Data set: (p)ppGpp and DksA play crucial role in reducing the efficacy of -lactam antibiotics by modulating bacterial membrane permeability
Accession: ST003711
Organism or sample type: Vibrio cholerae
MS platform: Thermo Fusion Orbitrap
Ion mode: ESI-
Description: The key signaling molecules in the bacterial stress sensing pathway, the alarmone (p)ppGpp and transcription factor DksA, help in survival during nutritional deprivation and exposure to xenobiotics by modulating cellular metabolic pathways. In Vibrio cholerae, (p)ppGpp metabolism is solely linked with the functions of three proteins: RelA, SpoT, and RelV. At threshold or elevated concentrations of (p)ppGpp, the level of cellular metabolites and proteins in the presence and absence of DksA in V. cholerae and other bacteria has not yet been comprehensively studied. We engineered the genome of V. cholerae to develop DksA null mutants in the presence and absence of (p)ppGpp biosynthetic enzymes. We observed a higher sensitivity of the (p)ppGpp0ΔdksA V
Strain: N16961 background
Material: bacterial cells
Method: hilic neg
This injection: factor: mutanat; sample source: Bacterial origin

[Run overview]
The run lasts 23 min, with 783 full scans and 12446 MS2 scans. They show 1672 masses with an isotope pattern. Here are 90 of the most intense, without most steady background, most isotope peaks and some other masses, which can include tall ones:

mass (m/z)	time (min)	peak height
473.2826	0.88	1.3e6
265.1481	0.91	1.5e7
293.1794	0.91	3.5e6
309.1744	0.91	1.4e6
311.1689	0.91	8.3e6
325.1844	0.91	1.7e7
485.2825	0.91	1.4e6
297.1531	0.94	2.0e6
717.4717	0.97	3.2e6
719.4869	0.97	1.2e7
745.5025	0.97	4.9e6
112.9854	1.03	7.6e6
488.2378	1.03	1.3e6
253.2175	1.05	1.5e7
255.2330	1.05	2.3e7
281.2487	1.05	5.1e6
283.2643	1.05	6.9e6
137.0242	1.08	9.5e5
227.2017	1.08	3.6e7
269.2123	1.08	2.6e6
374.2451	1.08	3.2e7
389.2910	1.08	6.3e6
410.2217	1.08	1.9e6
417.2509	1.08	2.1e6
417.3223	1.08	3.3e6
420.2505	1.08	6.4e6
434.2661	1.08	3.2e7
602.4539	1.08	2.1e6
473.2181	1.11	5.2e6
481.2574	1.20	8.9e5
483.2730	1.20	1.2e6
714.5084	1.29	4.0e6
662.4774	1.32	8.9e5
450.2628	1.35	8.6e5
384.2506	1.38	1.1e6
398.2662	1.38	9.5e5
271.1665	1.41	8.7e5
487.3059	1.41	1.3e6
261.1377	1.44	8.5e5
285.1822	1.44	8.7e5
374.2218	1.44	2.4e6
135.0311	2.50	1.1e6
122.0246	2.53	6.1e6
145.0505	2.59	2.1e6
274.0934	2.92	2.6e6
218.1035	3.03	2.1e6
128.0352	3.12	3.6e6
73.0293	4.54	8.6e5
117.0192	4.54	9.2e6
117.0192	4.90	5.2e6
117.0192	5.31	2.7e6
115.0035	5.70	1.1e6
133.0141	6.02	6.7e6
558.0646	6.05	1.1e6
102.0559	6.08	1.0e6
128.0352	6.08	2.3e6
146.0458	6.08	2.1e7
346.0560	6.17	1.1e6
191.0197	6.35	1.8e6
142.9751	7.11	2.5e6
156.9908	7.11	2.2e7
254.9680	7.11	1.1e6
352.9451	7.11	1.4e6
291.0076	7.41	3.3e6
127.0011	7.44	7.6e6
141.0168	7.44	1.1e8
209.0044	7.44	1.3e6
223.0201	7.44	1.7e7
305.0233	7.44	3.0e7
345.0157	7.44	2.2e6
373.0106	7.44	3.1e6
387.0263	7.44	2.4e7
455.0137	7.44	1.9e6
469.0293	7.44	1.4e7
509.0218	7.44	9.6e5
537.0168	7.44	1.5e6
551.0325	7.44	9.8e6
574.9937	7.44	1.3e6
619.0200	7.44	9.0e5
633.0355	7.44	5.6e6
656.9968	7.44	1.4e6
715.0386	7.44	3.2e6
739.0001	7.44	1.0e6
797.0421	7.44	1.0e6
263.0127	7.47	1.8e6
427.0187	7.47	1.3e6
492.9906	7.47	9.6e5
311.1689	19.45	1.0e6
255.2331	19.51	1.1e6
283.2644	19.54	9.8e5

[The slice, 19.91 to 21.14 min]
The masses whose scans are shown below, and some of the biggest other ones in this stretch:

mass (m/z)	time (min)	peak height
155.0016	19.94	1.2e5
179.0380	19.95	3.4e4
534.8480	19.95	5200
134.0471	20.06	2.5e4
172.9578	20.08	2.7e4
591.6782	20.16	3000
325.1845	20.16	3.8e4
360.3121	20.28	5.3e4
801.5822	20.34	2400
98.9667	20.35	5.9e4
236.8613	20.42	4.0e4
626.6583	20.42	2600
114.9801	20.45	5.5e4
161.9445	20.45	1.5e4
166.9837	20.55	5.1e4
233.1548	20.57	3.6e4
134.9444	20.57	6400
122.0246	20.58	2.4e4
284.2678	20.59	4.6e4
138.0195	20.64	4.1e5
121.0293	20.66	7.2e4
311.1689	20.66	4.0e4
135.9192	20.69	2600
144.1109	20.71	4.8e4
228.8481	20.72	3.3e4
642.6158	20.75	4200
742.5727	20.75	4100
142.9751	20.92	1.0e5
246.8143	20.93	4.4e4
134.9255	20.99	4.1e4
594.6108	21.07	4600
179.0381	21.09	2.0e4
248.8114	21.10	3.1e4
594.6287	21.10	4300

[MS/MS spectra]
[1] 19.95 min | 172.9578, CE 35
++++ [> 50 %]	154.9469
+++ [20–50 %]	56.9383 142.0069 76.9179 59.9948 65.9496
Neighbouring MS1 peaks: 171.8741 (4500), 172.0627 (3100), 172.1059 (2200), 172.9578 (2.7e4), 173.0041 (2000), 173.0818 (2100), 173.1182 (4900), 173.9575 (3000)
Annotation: Likely inorganic or metal-containing ion. Confidence 0.65.

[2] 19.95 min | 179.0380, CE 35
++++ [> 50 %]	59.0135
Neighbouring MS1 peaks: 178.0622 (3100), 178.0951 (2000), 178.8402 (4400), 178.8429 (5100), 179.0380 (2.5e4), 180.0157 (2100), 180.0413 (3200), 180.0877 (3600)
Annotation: Ion C6H11O4S-, likely [M-H]- of C6H12O4S; structure open. A better scan would help confirm this. Confidence 0.83.
Assigned peaks: 59.0135: C2H3O2-

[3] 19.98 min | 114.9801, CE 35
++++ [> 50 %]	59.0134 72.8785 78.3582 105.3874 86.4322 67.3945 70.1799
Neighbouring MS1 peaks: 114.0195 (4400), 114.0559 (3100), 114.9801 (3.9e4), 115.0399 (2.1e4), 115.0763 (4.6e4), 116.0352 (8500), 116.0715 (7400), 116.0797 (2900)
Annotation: Best ion formula, uncertain: CH4ClO4-. This ion alone may not settle the call. Much of the strong signal is not assigned to this ion. The spectrum may be mixed.

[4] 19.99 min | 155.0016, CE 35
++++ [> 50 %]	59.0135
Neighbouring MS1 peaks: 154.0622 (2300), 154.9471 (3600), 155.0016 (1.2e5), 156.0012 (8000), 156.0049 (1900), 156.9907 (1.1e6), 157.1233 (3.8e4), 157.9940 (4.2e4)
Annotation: Best ion formula, uncertain: C3H7O5S-. This spectrum alone may not be enough to confirm it. Confidence 0.75.
Assigned peaks: 59.0135: C2H3O2- (loss of CH4O3S)
Chance of each structure for C3H8O5S [M-H]-: LLQ, O=S(=O)(O)CC(O)CO: 39% | something else: 61%

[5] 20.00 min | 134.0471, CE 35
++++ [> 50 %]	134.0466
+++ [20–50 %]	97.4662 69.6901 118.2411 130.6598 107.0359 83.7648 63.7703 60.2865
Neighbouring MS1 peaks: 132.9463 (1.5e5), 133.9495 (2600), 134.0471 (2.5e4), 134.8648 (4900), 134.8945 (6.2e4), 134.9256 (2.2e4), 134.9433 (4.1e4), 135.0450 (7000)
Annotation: Ion formula C5H4N5-; adduct and structure open. A better scan would help confirm this. Much of the strong signal is not assigned to this ion.

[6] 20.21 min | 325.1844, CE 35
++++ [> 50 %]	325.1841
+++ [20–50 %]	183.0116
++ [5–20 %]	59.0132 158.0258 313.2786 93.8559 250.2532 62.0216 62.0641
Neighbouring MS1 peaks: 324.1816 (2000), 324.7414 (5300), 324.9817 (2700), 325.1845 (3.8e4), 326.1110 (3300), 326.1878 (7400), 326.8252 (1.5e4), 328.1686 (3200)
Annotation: Best ion formula, uncertain: C18H29O3S-. Confidence 0.58.
Assigned peaks: 59.0132: C2H3O2- | 183.0116: C8H7O3S- | 325.1841: C18H29O3S- precursor
Chance of each structure for C18H30O3S [M-H]-: 2-dodecylbenzenesulfonic acid, CCCCCCCCCCCCc1ccccc1S(=O)(=O)O: 15% | something else: 85%

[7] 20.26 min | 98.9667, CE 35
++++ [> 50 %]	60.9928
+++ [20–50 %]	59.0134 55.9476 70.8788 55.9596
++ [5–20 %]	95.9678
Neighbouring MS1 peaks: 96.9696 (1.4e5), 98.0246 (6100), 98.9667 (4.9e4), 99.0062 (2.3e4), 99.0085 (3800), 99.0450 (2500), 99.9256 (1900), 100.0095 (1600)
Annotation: Losses from the precursor: HNCO to 55.9596. No formula scored well. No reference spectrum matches.

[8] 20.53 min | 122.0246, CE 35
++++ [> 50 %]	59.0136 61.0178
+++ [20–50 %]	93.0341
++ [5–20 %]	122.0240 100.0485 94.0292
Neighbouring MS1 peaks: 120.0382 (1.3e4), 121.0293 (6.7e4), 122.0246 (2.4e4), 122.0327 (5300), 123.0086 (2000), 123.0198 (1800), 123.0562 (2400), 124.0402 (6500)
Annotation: Best ion formula, uncertain: C6H4NO2-.

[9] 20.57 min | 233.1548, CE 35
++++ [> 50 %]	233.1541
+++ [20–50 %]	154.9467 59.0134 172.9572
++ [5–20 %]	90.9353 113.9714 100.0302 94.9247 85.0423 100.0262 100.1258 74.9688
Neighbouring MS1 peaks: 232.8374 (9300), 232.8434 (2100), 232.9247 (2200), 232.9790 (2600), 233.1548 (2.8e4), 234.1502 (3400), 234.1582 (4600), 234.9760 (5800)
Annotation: Best ion formula, uncertain: C15H21O2-. A better scan would help confirm this.

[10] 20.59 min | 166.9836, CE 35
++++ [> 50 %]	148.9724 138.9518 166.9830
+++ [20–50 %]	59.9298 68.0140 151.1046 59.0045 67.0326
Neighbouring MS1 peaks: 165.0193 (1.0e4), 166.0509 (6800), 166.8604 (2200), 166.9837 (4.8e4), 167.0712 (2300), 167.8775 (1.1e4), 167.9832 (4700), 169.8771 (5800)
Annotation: Likely inorganic or metal-containing ion. A better scan would help confirm this. Confidence 0.78.

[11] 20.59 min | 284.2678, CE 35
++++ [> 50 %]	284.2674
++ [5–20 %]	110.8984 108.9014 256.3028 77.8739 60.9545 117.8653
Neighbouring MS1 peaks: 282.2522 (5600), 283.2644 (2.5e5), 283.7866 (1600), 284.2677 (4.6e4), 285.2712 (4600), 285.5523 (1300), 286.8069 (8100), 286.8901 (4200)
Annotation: Best ion formula, uncertain: C18H35O2-. What was isolated is the M+1 isotope of that ion.

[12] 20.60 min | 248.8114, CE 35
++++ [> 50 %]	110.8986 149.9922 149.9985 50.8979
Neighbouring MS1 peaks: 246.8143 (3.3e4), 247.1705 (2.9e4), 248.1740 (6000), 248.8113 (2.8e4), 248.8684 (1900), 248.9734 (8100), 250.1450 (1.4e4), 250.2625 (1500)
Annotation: Likely inorganic or metal-containing ion. A better scan would help confirm this. Confidence 0.78.

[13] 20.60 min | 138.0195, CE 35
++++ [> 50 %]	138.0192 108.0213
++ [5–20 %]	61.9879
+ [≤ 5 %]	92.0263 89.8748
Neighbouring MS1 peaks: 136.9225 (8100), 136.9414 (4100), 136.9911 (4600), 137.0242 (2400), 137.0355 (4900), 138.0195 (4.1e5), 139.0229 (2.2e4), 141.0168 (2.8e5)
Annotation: Ion formula C6H4NO3-; adduct and structure open.

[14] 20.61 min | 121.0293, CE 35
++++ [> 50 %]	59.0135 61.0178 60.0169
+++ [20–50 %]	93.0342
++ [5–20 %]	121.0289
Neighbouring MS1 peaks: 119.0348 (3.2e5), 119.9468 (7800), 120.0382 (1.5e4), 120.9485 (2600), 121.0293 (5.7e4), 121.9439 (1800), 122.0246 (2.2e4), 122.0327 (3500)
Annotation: Ion C7H5O2-, likely [M-H]- of C7H6O2; structure open.

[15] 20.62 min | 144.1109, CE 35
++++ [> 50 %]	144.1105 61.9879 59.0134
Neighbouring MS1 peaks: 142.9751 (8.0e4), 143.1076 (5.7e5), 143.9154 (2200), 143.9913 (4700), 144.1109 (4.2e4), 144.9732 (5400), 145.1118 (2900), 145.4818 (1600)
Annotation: Best ion formula, uncertain: C8H15O2-. What was isolated is the M+1 isotope of that ion.

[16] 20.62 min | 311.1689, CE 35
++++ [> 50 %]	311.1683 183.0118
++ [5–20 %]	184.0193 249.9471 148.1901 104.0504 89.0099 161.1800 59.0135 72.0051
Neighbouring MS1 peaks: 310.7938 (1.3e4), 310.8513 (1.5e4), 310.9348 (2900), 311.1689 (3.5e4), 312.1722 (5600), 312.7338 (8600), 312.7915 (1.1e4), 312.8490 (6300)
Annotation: Ion C17H27O3S-, likely [M-H]- of C17H28O3S; structure open. Confidence 0.93. Likely class: Benzene and substituted derivatives. A better scan would help confirm this.
Assigned peaks: 59.0135: C2H3O2- | 183.0118: C8H7O3S- | 184.0193: C8H8O3S-• | 311.1683: C17H27O3S- precursor
Chance of each structure for C17H28O3S [M-H]-: 4-undecan-3-ylbenzenesulfonic acid, CCCCCCCCC(CC)c1ccc(S(=O)(=O)O)cc1: 12% | 4-undecan-6-ylbenzenesulfonic acid, CCCCCC(CCCCC)c1ccc(S(=O)(=O)O)cc1: 10% | C11-LAS, CCCCCCC(CCCC)c1ccc(S(=O)(=O)O)cc1: 6% | 4-undecan-2-ylbenzenesulfonic acid, CCCCCCCCCC(C)c1ccc(S(=O)(=O)O)cc1: 6% | something else: 66%

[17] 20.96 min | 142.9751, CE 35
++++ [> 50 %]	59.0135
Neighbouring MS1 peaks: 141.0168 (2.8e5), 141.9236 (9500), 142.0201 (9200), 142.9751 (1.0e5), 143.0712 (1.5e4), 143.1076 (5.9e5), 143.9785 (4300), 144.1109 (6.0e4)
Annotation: Best ion formula, uncertain: C2H4ClO5-. This ion alone may not settle the call. Confidence 0.79. The spectrum may be mixed.

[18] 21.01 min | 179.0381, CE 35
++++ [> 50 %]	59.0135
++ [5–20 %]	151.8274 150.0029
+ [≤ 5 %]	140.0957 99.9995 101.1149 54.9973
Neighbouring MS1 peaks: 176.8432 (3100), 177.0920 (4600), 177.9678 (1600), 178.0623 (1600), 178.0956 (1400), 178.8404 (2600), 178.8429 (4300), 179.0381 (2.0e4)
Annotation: Ion C6H11O4S-, likely [M-H]- of C6H12O4S; structure open. A better scan would help confirm this. Confidence 0.84.
Assigned peaks: 59.0135: C2H3O2-

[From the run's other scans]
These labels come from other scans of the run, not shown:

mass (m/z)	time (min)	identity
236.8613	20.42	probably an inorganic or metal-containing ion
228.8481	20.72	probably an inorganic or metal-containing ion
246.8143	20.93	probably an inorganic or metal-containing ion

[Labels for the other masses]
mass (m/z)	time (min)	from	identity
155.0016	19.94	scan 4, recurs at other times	tentatively C3H7O5S- (perhaps background, or a peak's tail)
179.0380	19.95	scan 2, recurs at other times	probably C6H12O4S [M-H]- (perhaps background, or a peak's tail)
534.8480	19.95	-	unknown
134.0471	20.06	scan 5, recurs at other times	probably C5H4N5- (the spectrum may be mixed) (perhaps background, or a peak's tail)
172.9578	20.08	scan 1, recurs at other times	probably an inorganic or metal-containing ion (perhaps background, or a peak's tail)
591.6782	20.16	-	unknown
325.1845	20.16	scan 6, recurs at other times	tentatively C18H29O3S- (perhaps background, or a peak's tail)
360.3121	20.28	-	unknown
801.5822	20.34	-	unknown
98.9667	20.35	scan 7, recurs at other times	unknown (perhaps background, or a peak's tail)
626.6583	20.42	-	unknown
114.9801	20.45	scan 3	tentatively CH4ClO4- (the spectrum may be mixed)
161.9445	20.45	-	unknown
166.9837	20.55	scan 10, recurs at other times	probably an inorganic or metal-containing ion (perhaps background, or a peak's tail)
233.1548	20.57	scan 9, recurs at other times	tentatively C15H21O2- (perhaps background, or a peak's tail)
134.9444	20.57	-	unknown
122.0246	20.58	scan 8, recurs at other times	tentatively C6H4NO2- (perhaps background, or a peak's tail)
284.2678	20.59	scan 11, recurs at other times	perhaps an isotope peak of C18H35O2- (perhaps background, or a peak's tail)
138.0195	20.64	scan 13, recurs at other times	probably C6H4NO3- (perhaps background, or a peak's tail)
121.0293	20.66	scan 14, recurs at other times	probably C7H6O2 [M-H]- (perhaps background, or a peak's tail)
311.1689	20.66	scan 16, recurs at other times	probably C17H28O3S [M-H]- (perhaps background, or a peak's tail)
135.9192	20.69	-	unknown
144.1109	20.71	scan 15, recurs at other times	perhaps an isotope peak of C8H15O2- (perhaps background, or a peak's tail)
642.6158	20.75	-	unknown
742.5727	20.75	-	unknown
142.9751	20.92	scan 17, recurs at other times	tentatively C2H4ClO5- (the spectrum may be mixed) (perhaps background, or a peak's tail)
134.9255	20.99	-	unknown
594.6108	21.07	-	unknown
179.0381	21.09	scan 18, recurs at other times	probably C6H12O4S [M-H]- (perhaps background, or a peak's tail)
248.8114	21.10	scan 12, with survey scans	probably an isotope peak of 246.8143
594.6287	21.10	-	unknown